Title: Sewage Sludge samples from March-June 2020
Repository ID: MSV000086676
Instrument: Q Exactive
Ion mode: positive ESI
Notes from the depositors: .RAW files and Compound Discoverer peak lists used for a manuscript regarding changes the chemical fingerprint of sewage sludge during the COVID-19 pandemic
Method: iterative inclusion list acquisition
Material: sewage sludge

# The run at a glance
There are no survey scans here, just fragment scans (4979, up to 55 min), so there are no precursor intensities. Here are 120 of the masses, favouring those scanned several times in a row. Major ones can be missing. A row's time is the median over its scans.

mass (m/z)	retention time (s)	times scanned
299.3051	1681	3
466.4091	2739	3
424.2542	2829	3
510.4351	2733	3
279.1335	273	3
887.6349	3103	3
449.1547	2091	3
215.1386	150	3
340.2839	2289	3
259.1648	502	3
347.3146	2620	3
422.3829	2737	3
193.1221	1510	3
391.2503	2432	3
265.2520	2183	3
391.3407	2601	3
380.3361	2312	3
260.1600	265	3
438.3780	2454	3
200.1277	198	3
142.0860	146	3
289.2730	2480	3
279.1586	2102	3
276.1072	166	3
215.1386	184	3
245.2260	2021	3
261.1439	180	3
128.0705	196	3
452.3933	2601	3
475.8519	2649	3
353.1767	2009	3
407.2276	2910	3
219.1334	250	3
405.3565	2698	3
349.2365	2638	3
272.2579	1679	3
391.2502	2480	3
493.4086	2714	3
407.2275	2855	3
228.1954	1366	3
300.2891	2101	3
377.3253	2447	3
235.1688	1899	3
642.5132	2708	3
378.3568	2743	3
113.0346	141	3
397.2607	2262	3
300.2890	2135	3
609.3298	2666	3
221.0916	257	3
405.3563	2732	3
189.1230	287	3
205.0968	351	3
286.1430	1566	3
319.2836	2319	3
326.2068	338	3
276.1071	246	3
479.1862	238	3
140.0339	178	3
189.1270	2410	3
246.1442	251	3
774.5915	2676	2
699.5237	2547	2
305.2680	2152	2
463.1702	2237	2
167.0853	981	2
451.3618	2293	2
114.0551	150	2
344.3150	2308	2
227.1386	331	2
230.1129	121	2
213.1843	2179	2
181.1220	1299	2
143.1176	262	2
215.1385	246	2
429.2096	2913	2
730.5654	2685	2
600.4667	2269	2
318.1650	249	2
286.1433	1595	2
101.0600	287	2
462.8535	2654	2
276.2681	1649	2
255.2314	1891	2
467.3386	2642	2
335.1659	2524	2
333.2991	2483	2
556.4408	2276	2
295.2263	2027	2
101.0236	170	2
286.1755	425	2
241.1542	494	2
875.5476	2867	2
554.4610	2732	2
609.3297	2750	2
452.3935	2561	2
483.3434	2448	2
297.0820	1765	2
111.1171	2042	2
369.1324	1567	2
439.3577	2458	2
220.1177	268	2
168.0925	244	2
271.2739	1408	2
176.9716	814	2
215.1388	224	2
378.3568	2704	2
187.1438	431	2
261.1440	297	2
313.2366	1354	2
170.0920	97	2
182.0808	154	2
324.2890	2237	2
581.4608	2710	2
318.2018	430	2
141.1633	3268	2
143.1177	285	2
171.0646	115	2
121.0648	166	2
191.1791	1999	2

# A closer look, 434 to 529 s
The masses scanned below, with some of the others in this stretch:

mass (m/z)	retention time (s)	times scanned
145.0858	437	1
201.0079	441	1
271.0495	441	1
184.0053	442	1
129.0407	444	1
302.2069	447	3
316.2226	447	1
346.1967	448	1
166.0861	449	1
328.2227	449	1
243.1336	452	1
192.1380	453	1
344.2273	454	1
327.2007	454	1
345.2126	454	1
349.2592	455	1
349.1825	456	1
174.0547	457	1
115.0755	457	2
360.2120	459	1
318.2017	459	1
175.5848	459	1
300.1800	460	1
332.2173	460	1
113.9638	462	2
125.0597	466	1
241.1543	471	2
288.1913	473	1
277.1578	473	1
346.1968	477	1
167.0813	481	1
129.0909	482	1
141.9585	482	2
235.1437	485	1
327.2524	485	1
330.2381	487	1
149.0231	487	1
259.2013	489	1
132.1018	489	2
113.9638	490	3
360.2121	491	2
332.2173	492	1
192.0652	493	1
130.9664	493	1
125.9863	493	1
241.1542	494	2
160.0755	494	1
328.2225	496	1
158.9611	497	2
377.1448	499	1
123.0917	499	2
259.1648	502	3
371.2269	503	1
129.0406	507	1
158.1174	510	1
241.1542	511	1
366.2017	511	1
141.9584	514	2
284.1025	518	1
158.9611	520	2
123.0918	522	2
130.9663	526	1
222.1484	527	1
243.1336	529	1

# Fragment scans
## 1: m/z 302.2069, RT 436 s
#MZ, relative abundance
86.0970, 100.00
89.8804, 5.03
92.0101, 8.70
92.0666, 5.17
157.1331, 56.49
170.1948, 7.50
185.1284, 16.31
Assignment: Tentatively Ala-Ile-Val, CCC(C)C(NC(=O)C(C)N)C(=O)NC(C(=O)O)C(C)C or a related isomer (C14H27N3O4, [M+H]+).
Assigned peaks: m/z 86.0970 C5H12N+ | m/z 157.1331 C8H17N2O+ | m/z 185.1284 C9H17N2O2+

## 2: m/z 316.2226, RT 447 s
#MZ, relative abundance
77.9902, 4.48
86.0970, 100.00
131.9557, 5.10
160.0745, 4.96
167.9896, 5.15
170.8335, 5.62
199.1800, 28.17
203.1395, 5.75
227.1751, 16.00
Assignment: Likely formula C15H29N3O4 ([M+H]+, ion C15H30N3O4+). Class: Polypeptides.
Assigned peaks: m/z 86.0970 C5H12N+ | m/z 199.1800 C11H23N2O+ | m/z 203.1395 C9H19N2O3+ | m/z 227.1751 C12H23N2O2+
Ranked candidates for C15H29N3O4 [M+H]+: Ile-Ile-Ala, CCC(C)C(N)C(=O)NC(C(=O)NC(C)C(=O)O)C(C)CC 8% | Leu-Leu-Ala, CC(C)CC(N)C(=O)NC(CC(C)C)C(=O)NC(C)C(=O)O 6% | Ile-Leu-Ala, CCC(C)C(N)C(=O)NC(CC(C)C)C(=O)NC(C)C(=O)O 6% | Leu-Ile-Ala, CCC(C)C(NC(=O)C(N)CC(C)C)C(=O)NC(C)C(=O)O 5% | something else 75%

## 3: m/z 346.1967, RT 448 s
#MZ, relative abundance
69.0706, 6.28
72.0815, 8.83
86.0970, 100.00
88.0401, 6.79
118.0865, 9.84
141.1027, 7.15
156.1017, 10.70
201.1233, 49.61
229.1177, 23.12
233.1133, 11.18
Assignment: Likely formula C15H27N3O6 ([M+H]+, ion C15H28N3O6+).
Assigned peaks: m/z 69.0706 C5H9+ | m/z 72.0815 C4H10N+ | m/z 86.0970 C5H12N+ | m/z 88.0401 C3H6NO2+ | m/z 118.0865 C5H12NO2+ | m/z 141.1027 C7H13N2O+ | m/z 156.1017 C8H14NO2+ | m/z 201.1233 C9H17N2O3+ | m/z 233.1133 C9H17N2O5+
Ranked candidates for C15H27N3O6 [M+H]+: Ile-Asp-Val, CCC(C)C(N)C(=O)NC(CC(=O)O)C(=O)NC(C(=O)O)C(C)C 48% | Leu-Asp-Val, CC(C)CC(N)C(=O)NC(CC(=O)O)C(=O)NC(C(=O)O)C(C)C 17% | something else 35%

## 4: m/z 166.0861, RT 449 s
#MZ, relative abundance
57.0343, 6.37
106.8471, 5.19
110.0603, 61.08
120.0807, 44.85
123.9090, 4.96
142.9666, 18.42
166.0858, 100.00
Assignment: Ion formula C9H12NO2+; adduct and structure open. Possibly formed in the source.
Assigned peaks: m/z 57.0343 C3H5O+ | m/z 110.0603 C6H8NO+ | m/z 120.0807 C8H10N+ | m/z 166.0858 C9H12NO2+ (precursor)

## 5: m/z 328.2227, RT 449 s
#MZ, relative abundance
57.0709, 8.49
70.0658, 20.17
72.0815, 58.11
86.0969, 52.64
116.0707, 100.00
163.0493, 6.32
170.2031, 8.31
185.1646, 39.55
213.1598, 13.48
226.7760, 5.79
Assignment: Likely formula C16H29N3O4 ([M+H]+, ion C16H30N3O4+). Class: Carboxylic acids and derivatives.
Assigned peaks: m/z 57.0709 C4H9+ | m/z 70.0658 C4H8N+ | m/z 72.0815 C4H10N+ | m/z 86.0969 C5H12N+ | m/z 116.0707 C5H10NO2+ | m/z 185.1646 C10H21N2O+ | m/z 213.1598 C11H21N2O2+
Ranked candidates for C16H29N3O4 [M+H]+: Ile-Val-Pro, CCC(C)C(N)C(=O)NC(C(=O)N1CCCC1C(=O)O)C(C)C 10% | Val-Ile-Pro, CCC(C)C(NC(=O)C(N)C(C)C)C(=O)N1CCCC1C(=O)O 8% | Leu-Val-Pro, CC(C)CC(N)C(=O)NC(C(=O)N1CCCC1C(=O)O)C(C)C 6% | Val-Leu-Pro, CC(C)CC(NC(=O)C(N)C(C)C)C(=O)N1CCCC1C(=O)O 4% | something else 72%

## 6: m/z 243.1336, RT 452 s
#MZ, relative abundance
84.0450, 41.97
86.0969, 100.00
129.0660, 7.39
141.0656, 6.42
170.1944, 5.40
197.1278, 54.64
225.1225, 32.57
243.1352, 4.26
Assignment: Likely formula C11H18N2O4 ([M+H]+, ion C11H19N2O4+).
Assigned peaks: m/z 84.0450 C4H6NO+ | m/z 86.0969 C5H12N+ | m/z 129.0660 C5H9N2O2+ | m/z 141.0656 C6H9N2O2+ | m/z 243.1352 C11H19N2O4+ (precursor)
Ranked candidates for C11H18N2O4 [M+H]+: 3-(5-butan-2-yl-3,6-dioxopiperazin-2-yl)propanoic acid, CCC(C)C1NC(=O)C(CCC(=O)O)NC1=O 4% | PyroglutamylIsoleucine, CCC(C)C(NC(=O)C1CCC(=O)N1)C(=O)O 4% | Pyroglutamylleucine, CC(C)CC(NC(=O)C1CCC(=O)N1)C(=O)O 4% | something else 88%

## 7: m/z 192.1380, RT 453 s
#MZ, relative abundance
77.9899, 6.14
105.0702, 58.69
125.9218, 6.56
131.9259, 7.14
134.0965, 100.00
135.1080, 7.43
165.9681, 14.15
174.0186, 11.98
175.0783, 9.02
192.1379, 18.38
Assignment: [M+H]+ of C12H17NO; best candidate, uncertain: 4-(2-phenylethylamino)butan-2-one, CC(=O)CCNCCc1ccccc1.
Assigned peaks: m/z 105.0702 C8H9+ | m/z 134.0965 C9H12N+ | m/z 192.1379 C12H18NO+ (precursor)
Ranked candidates for C12H17NO [M+H]+: 4-(2-phenylethylamino)butan-2-one, CC(=O)CCNCCc1ccccc1 64% | something else 36%

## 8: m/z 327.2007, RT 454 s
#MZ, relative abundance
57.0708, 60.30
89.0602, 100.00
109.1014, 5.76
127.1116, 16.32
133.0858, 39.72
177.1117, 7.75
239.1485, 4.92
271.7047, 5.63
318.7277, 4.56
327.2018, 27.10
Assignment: C14H30O8, seen as [M+H]+; assigned to heptaethylene glycol, OCCOCCOCCOCCOCCOCCOCCO. Class: Organooxygen compounds.
Assigned peaks: m/z 57.0708 C4H9+ | m/z 89.0602 C4H9O2+ from *CCOCCO | m/z 109.1014 C8H13+ | m/z 127.1116 C8H15O+ | m/z 133.0858 C6H13O3+ from *CCOCCOCCO | m/z 177.1117 C8H17O4+ from *CCOCCOCCOCCO | m/z 327.2018 C14H31O8+ (precursor)
Ranked candidates for C14H30O8 [M+H]+: heptaethylene glycol, OCCOCCOCCOCCOCCOCCOCCO 94% | something else 6%

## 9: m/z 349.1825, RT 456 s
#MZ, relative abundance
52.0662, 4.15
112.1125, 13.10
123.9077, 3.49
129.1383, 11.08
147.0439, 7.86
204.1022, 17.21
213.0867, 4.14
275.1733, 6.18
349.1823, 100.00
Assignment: Comes out with scan 8, and together they fit one molecule, C14H30O8, as [M+H]+ there and [M+Na]+ here. That would make the ion C14H30NaO8+.

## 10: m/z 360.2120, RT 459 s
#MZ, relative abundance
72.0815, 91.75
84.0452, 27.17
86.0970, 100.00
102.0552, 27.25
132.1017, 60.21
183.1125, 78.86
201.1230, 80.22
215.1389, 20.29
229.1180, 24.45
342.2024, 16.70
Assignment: Tentatively Glu-Val-Leu, CC(C)CC(NC(=O)C(NC(=O)C(N)CCC(=O)O)C(C)C)C(=O)O or a related isomer (C16H29N3O6, [M+H]+). Class: Polypeptides.
Assigned peaks: m/z 72.0815 C4H10N+ | m/z 84.0452 C4H6NO+ | m/z 86.0970 C5H12N+ | m/z 102.0552 C4H8NO2+ | m/z 132.1017 C6H14NO2+ | m/z 183.1125 C9H15N2O2+ | m/z 201.1230 C9H17N2O3+ | m/z 215.1389 C10H19N2O3+ | m/z 229.1180 C10H17N2O4+ | m/z 342.2024 C16H28N3O5+

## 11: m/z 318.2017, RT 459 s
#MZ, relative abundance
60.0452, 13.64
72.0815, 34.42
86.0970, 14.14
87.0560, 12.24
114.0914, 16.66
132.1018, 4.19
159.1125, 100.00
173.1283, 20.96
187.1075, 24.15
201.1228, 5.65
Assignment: Likely formula C14H27N3O5 ([M+H]+, ion C14H28N3O5+). Class: Carboxylic acids and derivatives.
Assigned peaks: m/z 60.0452 C2H6NO+ | m/z 72.0815 C4H10N+ | m/z 86.0970 C5H12N+ | m/z 87.0560 C3H7N2O+ | m/z 114.0914 C6H12NO+ | m/z 132.1018 C6H14NO2+ | m/z 159.1125 C7H15N2O2+ | m/z 173.1283 C8H17N2O2+ | m/z 187.1075 C8H15N2O3+
Ranked candidates for C14H27N3O5 [M+H]+: Ser-Val-Ile, CCC(C)C(NC(=O)C(NC(=O)C(N)CO)C(C)C)C(=O)O 20% | Ser-Val-Leu, CC(C)CC(NC(=O)C(NC(=O)C(N)CO)C(C)C)C(=O)O 15% | Ser-Leu-Val, CC(C)CC(NC(=O)C(N)CO)C(=O)NC(C(=O)O)C(C)C 7% | something else 58%

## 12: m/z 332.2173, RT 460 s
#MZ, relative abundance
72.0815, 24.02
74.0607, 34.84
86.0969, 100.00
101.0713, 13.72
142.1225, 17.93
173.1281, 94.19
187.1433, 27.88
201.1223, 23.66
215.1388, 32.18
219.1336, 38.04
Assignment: Tentatively Ile-Thr-Val, CCC(C)C(N)C(=O)NC(C(=O)NC(C(=O)O)C(C)C)C(C)O or a related isomer (C15H29N3O5, [M+H]+). Class: Polypeptides.
Assigned peaks: m/z 72.0815 C4H10N+ | m/z 74.0607 C3H8NO+ | m/z 86.0969 C5H12N+ | m/z 101.0713 C4H9N2O+ | m/z 142.1225 C8H16NO+ | m/z 173.1281 C8H17N2O2+ | m/z 215.1388 C10H19N2O3+ | m/z 219.1336 C9H19N2O4+

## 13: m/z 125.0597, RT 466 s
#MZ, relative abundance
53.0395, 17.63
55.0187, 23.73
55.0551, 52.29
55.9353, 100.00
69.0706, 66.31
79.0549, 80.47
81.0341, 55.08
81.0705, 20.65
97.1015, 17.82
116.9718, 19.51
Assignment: Ion formula C7H9O2+; adduct and structure open.
Assigned peaks: m/z 53.0395 C4H5+ | m/z 55.0187 C3H3O+ | m/z 55.0551 C4H7+ | m/z 69.0706 C5H9+ | m/z 79.0549 C6H7+ | m/z 81.0341 C5H5O+ | m/z 81.0705 C6H9+

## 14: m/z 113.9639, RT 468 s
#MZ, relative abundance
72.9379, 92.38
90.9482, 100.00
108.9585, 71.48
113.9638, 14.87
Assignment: Probably not a sample metabolite as such: iron adduct ion, FeC2H4NO+.

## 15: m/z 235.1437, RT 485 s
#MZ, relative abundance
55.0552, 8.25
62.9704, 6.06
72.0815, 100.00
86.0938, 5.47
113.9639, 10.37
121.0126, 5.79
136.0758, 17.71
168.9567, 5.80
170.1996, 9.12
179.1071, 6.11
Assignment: Likely formula C13H18N2O2 ([M+H]+, ion C13H19N2O2+).
Assigned peaks: m/z 55.0552 C4H7+ | m/z 72.0815 C4H10N+ | m/z 136.0758 C8H10NO+ | m/z 179.1071 C11H15O2+
Ranked candidates for C13H18N2O2 [M+H]+: N-(4-acetylphenyl)-2-amino-3-methylbutanamide, CC(=O)c1ccc(NC(=O)C(N)C(C)C)cc1 10% | CC(C)C(N)C(=O)NC=Cc1ccc(O)cc1 (in silico) 4% | something else 86%

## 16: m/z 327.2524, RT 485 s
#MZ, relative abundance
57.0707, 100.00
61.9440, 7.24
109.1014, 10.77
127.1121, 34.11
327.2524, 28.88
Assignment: Tentative composition C19H35O4+.
Assigned peaks: m/z 57.0707 C4H9+ | m/z 109.1014 C8H13+ | m/z 127.1121 C8H15O+ | m/z 327.2524 C19H35O4+ (precursor)

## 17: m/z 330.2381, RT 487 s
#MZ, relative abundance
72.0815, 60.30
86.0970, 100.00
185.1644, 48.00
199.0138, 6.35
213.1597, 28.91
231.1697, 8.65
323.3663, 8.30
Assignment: Likely formula C16H31N3O4 ([M+H]+, ion C16H32N3O4+).
Assigned peaks: m/z 72.0815 C4H10N+ | m/z 86.0970 C5H12N+ | m/z 185.1644 C10H21N2O+ | m/z 213.1597 C11H21N2O2+
Ranked candidates for C16H31N3O4 [M+H]+: Leu-Val-Val, CC(C)CC(N)C(=O)NC(C(=O)NC(C(=O)O)C(C)C)C(C)C 11% | Ile-Val-Val, CCC(C)C(N)C(=O)NC(C(=O)NC(C(=O)O)C(C)C)C(C)C 5% | Val-Ile-Val, CCC(C)C(NC(=O)C(N)C(C)C)C(=O)NC(C(=O)O)C(C)C 5% | Val-Leu-Val, CC(C)CC(NC(=O)C(N)C(C)C)C(=O)NC(C(=O)O)C(C)C 3% | something else 76%

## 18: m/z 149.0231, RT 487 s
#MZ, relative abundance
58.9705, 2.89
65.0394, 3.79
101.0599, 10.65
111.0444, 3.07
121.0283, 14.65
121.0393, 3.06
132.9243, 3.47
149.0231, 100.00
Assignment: Ion formula C8H5O3+; adduct and structure open. Possibly formed in the source.

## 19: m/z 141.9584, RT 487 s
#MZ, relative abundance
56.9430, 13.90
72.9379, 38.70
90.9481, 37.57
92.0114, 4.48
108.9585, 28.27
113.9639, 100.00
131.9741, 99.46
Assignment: Reads as inorganic or metal-containing ion.

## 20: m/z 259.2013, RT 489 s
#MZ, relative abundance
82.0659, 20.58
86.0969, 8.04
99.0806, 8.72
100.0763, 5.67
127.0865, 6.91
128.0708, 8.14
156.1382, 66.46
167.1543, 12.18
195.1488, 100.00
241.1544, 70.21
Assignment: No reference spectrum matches. No confident formula. Fragments with one fitting formula: 167.1543 C10H19N2+, 128.0708 C6H10NO2+, 127.0865 C6H11N2O+, 100.0763 C5H10NO+, 99.0806 C6H11O+, 86.0969 C5H12N+.

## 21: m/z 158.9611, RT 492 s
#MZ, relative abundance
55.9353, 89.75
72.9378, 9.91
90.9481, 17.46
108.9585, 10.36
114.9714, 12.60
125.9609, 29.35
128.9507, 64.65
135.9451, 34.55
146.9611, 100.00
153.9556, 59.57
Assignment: Reads as inorganic or metal-containing ion.

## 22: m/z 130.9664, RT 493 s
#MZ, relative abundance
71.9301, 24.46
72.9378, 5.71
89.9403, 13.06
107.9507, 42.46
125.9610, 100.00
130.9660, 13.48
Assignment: Reads as inorganic or metal-containing ion.

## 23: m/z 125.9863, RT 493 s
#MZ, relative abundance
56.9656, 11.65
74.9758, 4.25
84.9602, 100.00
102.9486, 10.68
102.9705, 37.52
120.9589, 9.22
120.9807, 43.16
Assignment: Reads as inorganic or metal-containing ion.

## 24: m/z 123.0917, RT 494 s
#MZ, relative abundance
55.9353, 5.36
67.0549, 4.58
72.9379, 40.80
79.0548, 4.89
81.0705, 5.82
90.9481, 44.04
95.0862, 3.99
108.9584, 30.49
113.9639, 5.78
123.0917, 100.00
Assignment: Tentative composition C7H11N2+. Possibly formed in the source. Much of the strong signal is not assigned to this ion.

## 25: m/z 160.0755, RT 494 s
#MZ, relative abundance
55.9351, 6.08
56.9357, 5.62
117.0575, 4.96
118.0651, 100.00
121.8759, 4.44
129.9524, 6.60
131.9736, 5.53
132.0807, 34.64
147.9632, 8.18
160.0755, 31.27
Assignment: Likely formula C10H9NO ([M+H]+, ion C10H10NO+). Class: Indoles and derivatives.
Assigned peaks: m/z 118.0651 C8H8N+ | m/z 132.0807 C9H10N+ | m/z 160.0755 C10H10NO+ (precursor)
Ranked candidates for C10H9NO [M+H]+: Indole-3-acetaldehyde, O=CCc1c[nH]c2ccccc12 14% | something else 86%

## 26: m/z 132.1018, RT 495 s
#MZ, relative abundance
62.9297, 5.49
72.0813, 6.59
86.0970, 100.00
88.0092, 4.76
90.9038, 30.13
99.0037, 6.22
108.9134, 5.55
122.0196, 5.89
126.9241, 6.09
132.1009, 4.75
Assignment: Tentatively Leucine, CC(C)CC(N)C(=O)O or a related isomer (C6H13NO2, [M+H]+). Class: Carboxylic acids and derivatives.
Assigned peaks: m/z 72.0813 C4H10N+ | m/z 86.0970 C5H12N+ | m/z 132.1009 C6H14NO2+ (precursor)

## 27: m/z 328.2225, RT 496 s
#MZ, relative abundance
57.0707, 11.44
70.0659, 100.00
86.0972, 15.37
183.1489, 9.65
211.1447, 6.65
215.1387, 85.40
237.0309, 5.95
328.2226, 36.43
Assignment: Likely formula C16H29N3O4 ([M+H]+, ion C16H30N3O4+).
Assigned peaks: m/z 57.0707 C4H9+ | m/z 70.0659 C4H8N+ | m/z 86.0972 C5H12N+ | m/z 183.1489 C10H19N2O+ | m/z 211.1447 C11H19N2O2+ | m/z 215.1387 C10H19N2O3+ | m/z 328.2226 C16H30N3O4+ (precursor)
Ranked candidates for C16H29N3O4 [M+H]+: Ile-Pro-Val, CCC(C)C(N)C(=O)N1CCCC1C(=O)NC(C(=O)O)C(C)C 28% | Leu-Pro-Val, CC(C)CC(N)C(=O)N1CCCC1C(=O)NC(C(=O)O)C(C)C 10% | CCC(C)C(NC(=O)C1CCCN1C(=O)C(N)C(C)C)C(=O)O 3% | something else 59%

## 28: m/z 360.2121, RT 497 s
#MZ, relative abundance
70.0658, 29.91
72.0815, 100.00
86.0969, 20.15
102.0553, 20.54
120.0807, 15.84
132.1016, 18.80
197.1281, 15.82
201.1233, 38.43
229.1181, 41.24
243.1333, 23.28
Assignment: Likely formula C16H29N3O6 ([M+H]+, ion C16H30N3O6+).
Assigned peaks: m/z 70.0658 C4H8N+ | m/z 72.0815 C4H10N+ | m/z 86.0969 C5H12N+ | m/z 102.0553 C4H8NO2+ | m/z 120.0807 C8H10N+ | m/z 132.1016 C6H14NO2+ | m/z 197.1281 C10H17N2O2+ | m/z 201.1233 C9H17N2O3+ | m/z 229.1181 C10H17N2O4+
Ranked candidates for C16H29N3O6 [M+H]+: Val-Glu-Ile, CCC(C)C(NC(=O)C(CCC(=O)O)NC(=O)C(N)C(C)C)C(=O)O 7% | Glu-Val-Ile, CCC(C)C(NC(=O)C(NC(=O)C(N)CCC(=O)O)C(C)C)C(=O)O 3% | something else 90%

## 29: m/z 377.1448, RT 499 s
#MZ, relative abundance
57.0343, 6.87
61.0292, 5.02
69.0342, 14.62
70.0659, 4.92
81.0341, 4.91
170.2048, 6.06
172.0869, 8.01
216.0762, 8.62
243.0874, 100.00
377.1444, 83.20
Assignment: Likely Riboflavin, Cc1cc2nc3c(=O)[nH]c(=O)nc-3n(CC(O)C(O)C(O)CO)c2cc1C (C17H20N4O6, [M+H]+). Class: Pteridines and derivatives.
Assigned peaks: m/z 57.0343 C3H5O+ | m/z 61.0292 C2H5O2+ | m/z 69.0342 C4H5O+ | m/z 70.0659 C4H8N+ | m/z 81.0341 C5H5O+ | m/z 172.0869 C10H10N3+ | m/z 377.1444 C17H21N4O6+ (precursor)
Ranked candidates for C17H20N4O6 [M+H]+: Riboflavin, Cc1cc2nc3c(=O)[nH]c(=O)nc-3n(CC(O)C(O)C(O)CO)c2cc1C 90% | something else 10%

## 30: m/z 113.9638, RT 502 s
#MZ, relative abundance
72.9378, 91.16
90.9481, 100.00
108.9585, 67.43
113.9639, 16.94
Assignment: Probably not a sample metabolite as such: iron adduct ion, FeC2H4NO+.

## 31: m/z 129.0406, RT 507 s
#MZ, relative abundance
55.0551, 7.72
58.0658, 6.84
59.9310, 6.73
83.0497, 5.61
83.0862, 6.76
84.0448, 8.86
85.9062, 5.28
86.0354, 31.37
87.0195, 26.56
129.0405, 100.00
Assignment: Tentatively Terbuthylazine-TP MT24 (LM1), Nc1nc(O)nc(O)n1 or a related isomer (C3H4N4O2, [M+H]+). Class: Triazines.
Assigned peaks: m/z 87.0195 C2H3N2O2+ | m/z 129.0405 C3H5N4O2+ (precursor)
Ranked candidates for C3H4N4O2 [M+H]+: Terbuthylazine-TP MT24 (LM1), Nc1nc(O)nc(O)n1 45% | N=c1nc(O)ncn1O (in silico) 3% | something else 52%

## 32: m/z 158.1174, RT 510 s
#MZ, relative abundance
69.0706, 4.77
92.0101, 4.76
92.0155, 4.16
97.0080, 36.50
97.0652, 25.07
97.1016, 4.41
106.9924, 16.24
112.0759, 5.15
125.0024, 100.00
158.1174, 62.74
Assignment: Tentative composition C8H16NO2+. This ion alone may not settle the call. Much of the strong signal is not assigned to this ion.

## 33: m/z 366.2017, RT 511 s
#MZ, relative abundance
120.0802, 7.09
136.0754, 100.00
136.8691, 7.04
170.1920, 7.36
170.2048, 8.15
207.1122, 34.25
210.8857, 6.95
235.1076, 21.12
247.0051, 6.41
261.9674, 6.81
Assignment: Tentative composition C18H28N3O5+. The call may need more than this one scan.
Assigned peaks: m/z 120.0802 C8H10N+ | m/z 136.0754 C8H10NO+ | m/z 235.1076 C12H15N2O3+

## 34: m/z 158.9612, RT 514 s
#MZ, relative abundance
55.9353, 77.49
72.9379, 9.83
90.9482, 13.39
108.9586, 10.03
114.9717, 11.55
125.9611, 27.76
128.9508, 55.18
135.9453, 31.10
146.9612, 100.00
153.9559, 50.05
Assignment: Reads as inorganic or metal-containing ion.

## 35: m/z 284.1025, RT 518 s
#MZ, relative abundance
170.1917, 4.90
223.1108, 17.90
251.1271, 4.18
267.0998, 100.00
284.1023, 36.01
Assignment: Tentative composition C15H14N3O3+. This scan alone may not settle the call.

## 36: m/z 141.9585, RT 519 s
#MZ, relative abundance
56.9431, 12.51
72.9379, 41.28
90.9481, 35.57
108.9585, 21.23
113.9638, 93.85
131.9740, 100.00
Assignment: Reads as inorganic or metal-containing ion.

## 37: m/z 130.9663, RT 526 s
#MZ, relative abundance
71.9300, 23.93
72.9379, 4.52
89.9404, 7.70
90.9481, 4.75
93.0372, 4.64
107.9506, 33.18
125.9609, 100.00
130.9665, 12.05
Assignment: Reads as inorganic or metal-containing ion.

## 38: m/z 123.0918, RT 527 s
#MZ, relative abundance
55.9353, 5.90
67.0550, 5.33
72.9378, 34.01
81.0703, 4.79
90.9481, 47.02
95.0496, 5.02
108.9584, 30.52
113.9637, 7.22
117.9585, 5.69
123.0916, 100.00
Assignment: Tentative composition C7H11N2+. The call may need more than this one scan. Much of the strong signal is not assigned to this ion.

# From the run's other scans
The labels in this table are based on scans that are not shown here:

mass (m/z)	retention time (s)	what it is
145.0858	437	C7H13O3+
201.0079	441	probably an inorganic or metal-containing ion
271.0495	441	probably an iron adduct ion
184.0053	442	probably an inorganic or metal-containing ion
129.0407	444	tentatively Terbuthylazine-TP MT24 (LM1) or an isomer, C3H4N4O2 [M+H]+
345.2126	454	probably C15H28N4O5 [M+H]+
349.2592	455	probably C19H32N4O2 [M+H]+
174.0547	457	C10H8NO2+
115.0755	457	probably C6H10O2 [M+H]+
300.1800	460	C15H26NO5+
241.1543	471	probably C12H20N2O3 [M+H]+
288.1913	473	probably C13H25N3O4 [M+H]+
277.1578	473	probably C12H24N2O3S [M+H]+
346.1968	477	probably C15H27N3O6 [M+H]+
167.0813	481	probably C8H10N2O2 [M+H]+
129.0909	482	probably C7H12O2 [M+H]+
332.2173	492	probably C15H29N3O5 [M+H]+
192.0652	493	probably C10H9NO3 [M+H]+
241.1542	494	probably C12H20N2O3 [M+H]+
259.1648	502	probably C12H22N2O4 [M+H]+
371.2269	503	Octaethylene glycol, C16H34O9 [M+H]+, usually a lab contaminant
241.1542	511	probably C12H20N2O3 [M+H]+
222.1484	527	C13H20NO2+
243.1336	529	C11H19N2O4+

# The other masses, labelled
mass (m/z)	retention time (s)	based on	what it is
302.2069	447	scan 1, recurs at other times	tentatively Ala-Ile-Val or an isomer, C14H27N3O4 [M+H]+ (perhaps background, or a peak's tail)
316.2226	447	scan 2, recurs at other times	probably C15H29N3O4 [M+H]+ (perhaps background, or a peak's tail)
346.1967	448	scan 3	probably C15H27N3O6 [M+H]+
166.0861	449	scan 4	C9H12NO2+
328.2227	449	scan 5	probably C16H29N3O4 [M+H]+
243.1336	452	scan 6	probably C11H18N2O4 [M+H]+
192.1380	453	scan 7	tentatively 4-(2-phenylethylamino)butan-2-one, C12H17NO [M+H]+
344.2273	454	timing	probably [M+NH4]+ of the molecule that gives 327.2007 (heptaethylene glycol), usually a lab contaminant
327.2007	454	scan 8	heptaethylene glycol, C14H30O8 [M+H]+, usually a lab contaminant
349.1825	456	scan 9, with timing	probably [M+Na]+ of the molecule that gives 327.2007 (heptaethylene glycol), usually a lab contaminant
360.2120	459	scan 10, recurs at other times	tentatively Glu-Val-Leu or an isomer, C16H29N3O6 [M+H]+ (perhaps background, or a peak's tail)
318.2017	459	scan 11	probably C14H27N3O5 [M+H]+
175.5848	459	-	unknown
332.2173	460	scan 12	tentatively Ile-Thr-Val or an isomer, C15H29N3O5 [M+H]+
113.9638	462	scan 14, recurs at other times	probably an iron adduct ion (perhaps background, or a peak's tail)
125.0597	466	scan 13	C7H9O2+
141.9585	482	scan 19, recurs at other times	probably an inorganic or metal-containing ion (perhaps background, or a peak's tail)
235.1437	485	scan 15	probably C13H18N2O2 [M+H]+
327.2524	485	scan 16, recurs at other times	tentatively C19H35O4+ (perhaps background, or a peak's tail)
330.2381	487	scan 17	probably C16H31N3O4 [M+H]+
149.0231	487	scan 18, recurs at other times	probably C8H5O3+ (perhaps background, or a peak's tail)
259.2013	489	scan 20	unknown
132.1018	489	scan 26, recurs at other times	tentatively Leucine or an isomer, C6H13NO2 [M+H]+ (perhaps background, or a peak's tail)
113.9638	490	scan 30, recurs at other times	probably an iron adduct ion (perhaps background, or a peak's tail)
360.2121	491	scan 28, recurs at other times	probably C16H29N3O6 [M+H]+ (perhaps background, or a peak's tail)
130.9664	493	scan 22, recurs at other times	probably an inorganic or metal-containing ion (perhaps background, or a peak's tail)
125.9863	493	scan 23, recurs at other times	probably an inorganic or metal-containing ion (perhaps background, or a peak's tail)
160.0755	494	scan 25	probably C10H9NO [M+H]+
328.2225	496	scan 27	probably C16H29N3O4 [M+H]+
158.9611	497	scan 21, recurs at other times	probably an inorganic or metal-containing ion (perhaps background, or a peak's tail)
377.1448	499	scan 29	likely Riboflavin, C17H20N4O6 [M+H]+
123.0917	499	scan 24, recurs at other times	tentatively C7H11N2+ (the spectrum may be mixed) (perhaps background, or a peak's tail)
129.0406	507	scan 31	tentatively Terbuthylazine-TP MT24 (LM1) or an isomer, C3H4N4O2 [M+H]+
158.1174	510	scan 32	tentatively C8H16NO2+ (the spectrum may be mixed)
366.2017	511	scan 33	tentatively C18H28N3O5+
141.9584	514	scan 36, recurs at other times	probably an inorganic or metal-containing ion (perhaps background, or a peak's tail)
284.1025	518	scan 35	tentatively C15H14N3O3+
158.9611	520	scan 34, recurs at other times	probably an inorganic or metal-containing ion (perhaps background, or a peak's tail)
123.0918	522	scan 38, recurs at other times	tentatively C7H11N2+ (the spectrum may be mixed) (perhaps background, or a peak's tail)
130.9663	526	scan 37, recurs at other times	probably an inorganic or metal-containing ion (perhaps background, or a peak's tail)

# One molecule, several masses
- At 454 s, 3 masses probably come from one molecule, heptaethylene glycol (C14H30O8), usually a lab contaminant: 327.2007 [M+H]+, 349.1825 [M+Na]+ and 344.2273 [M+NH4]+.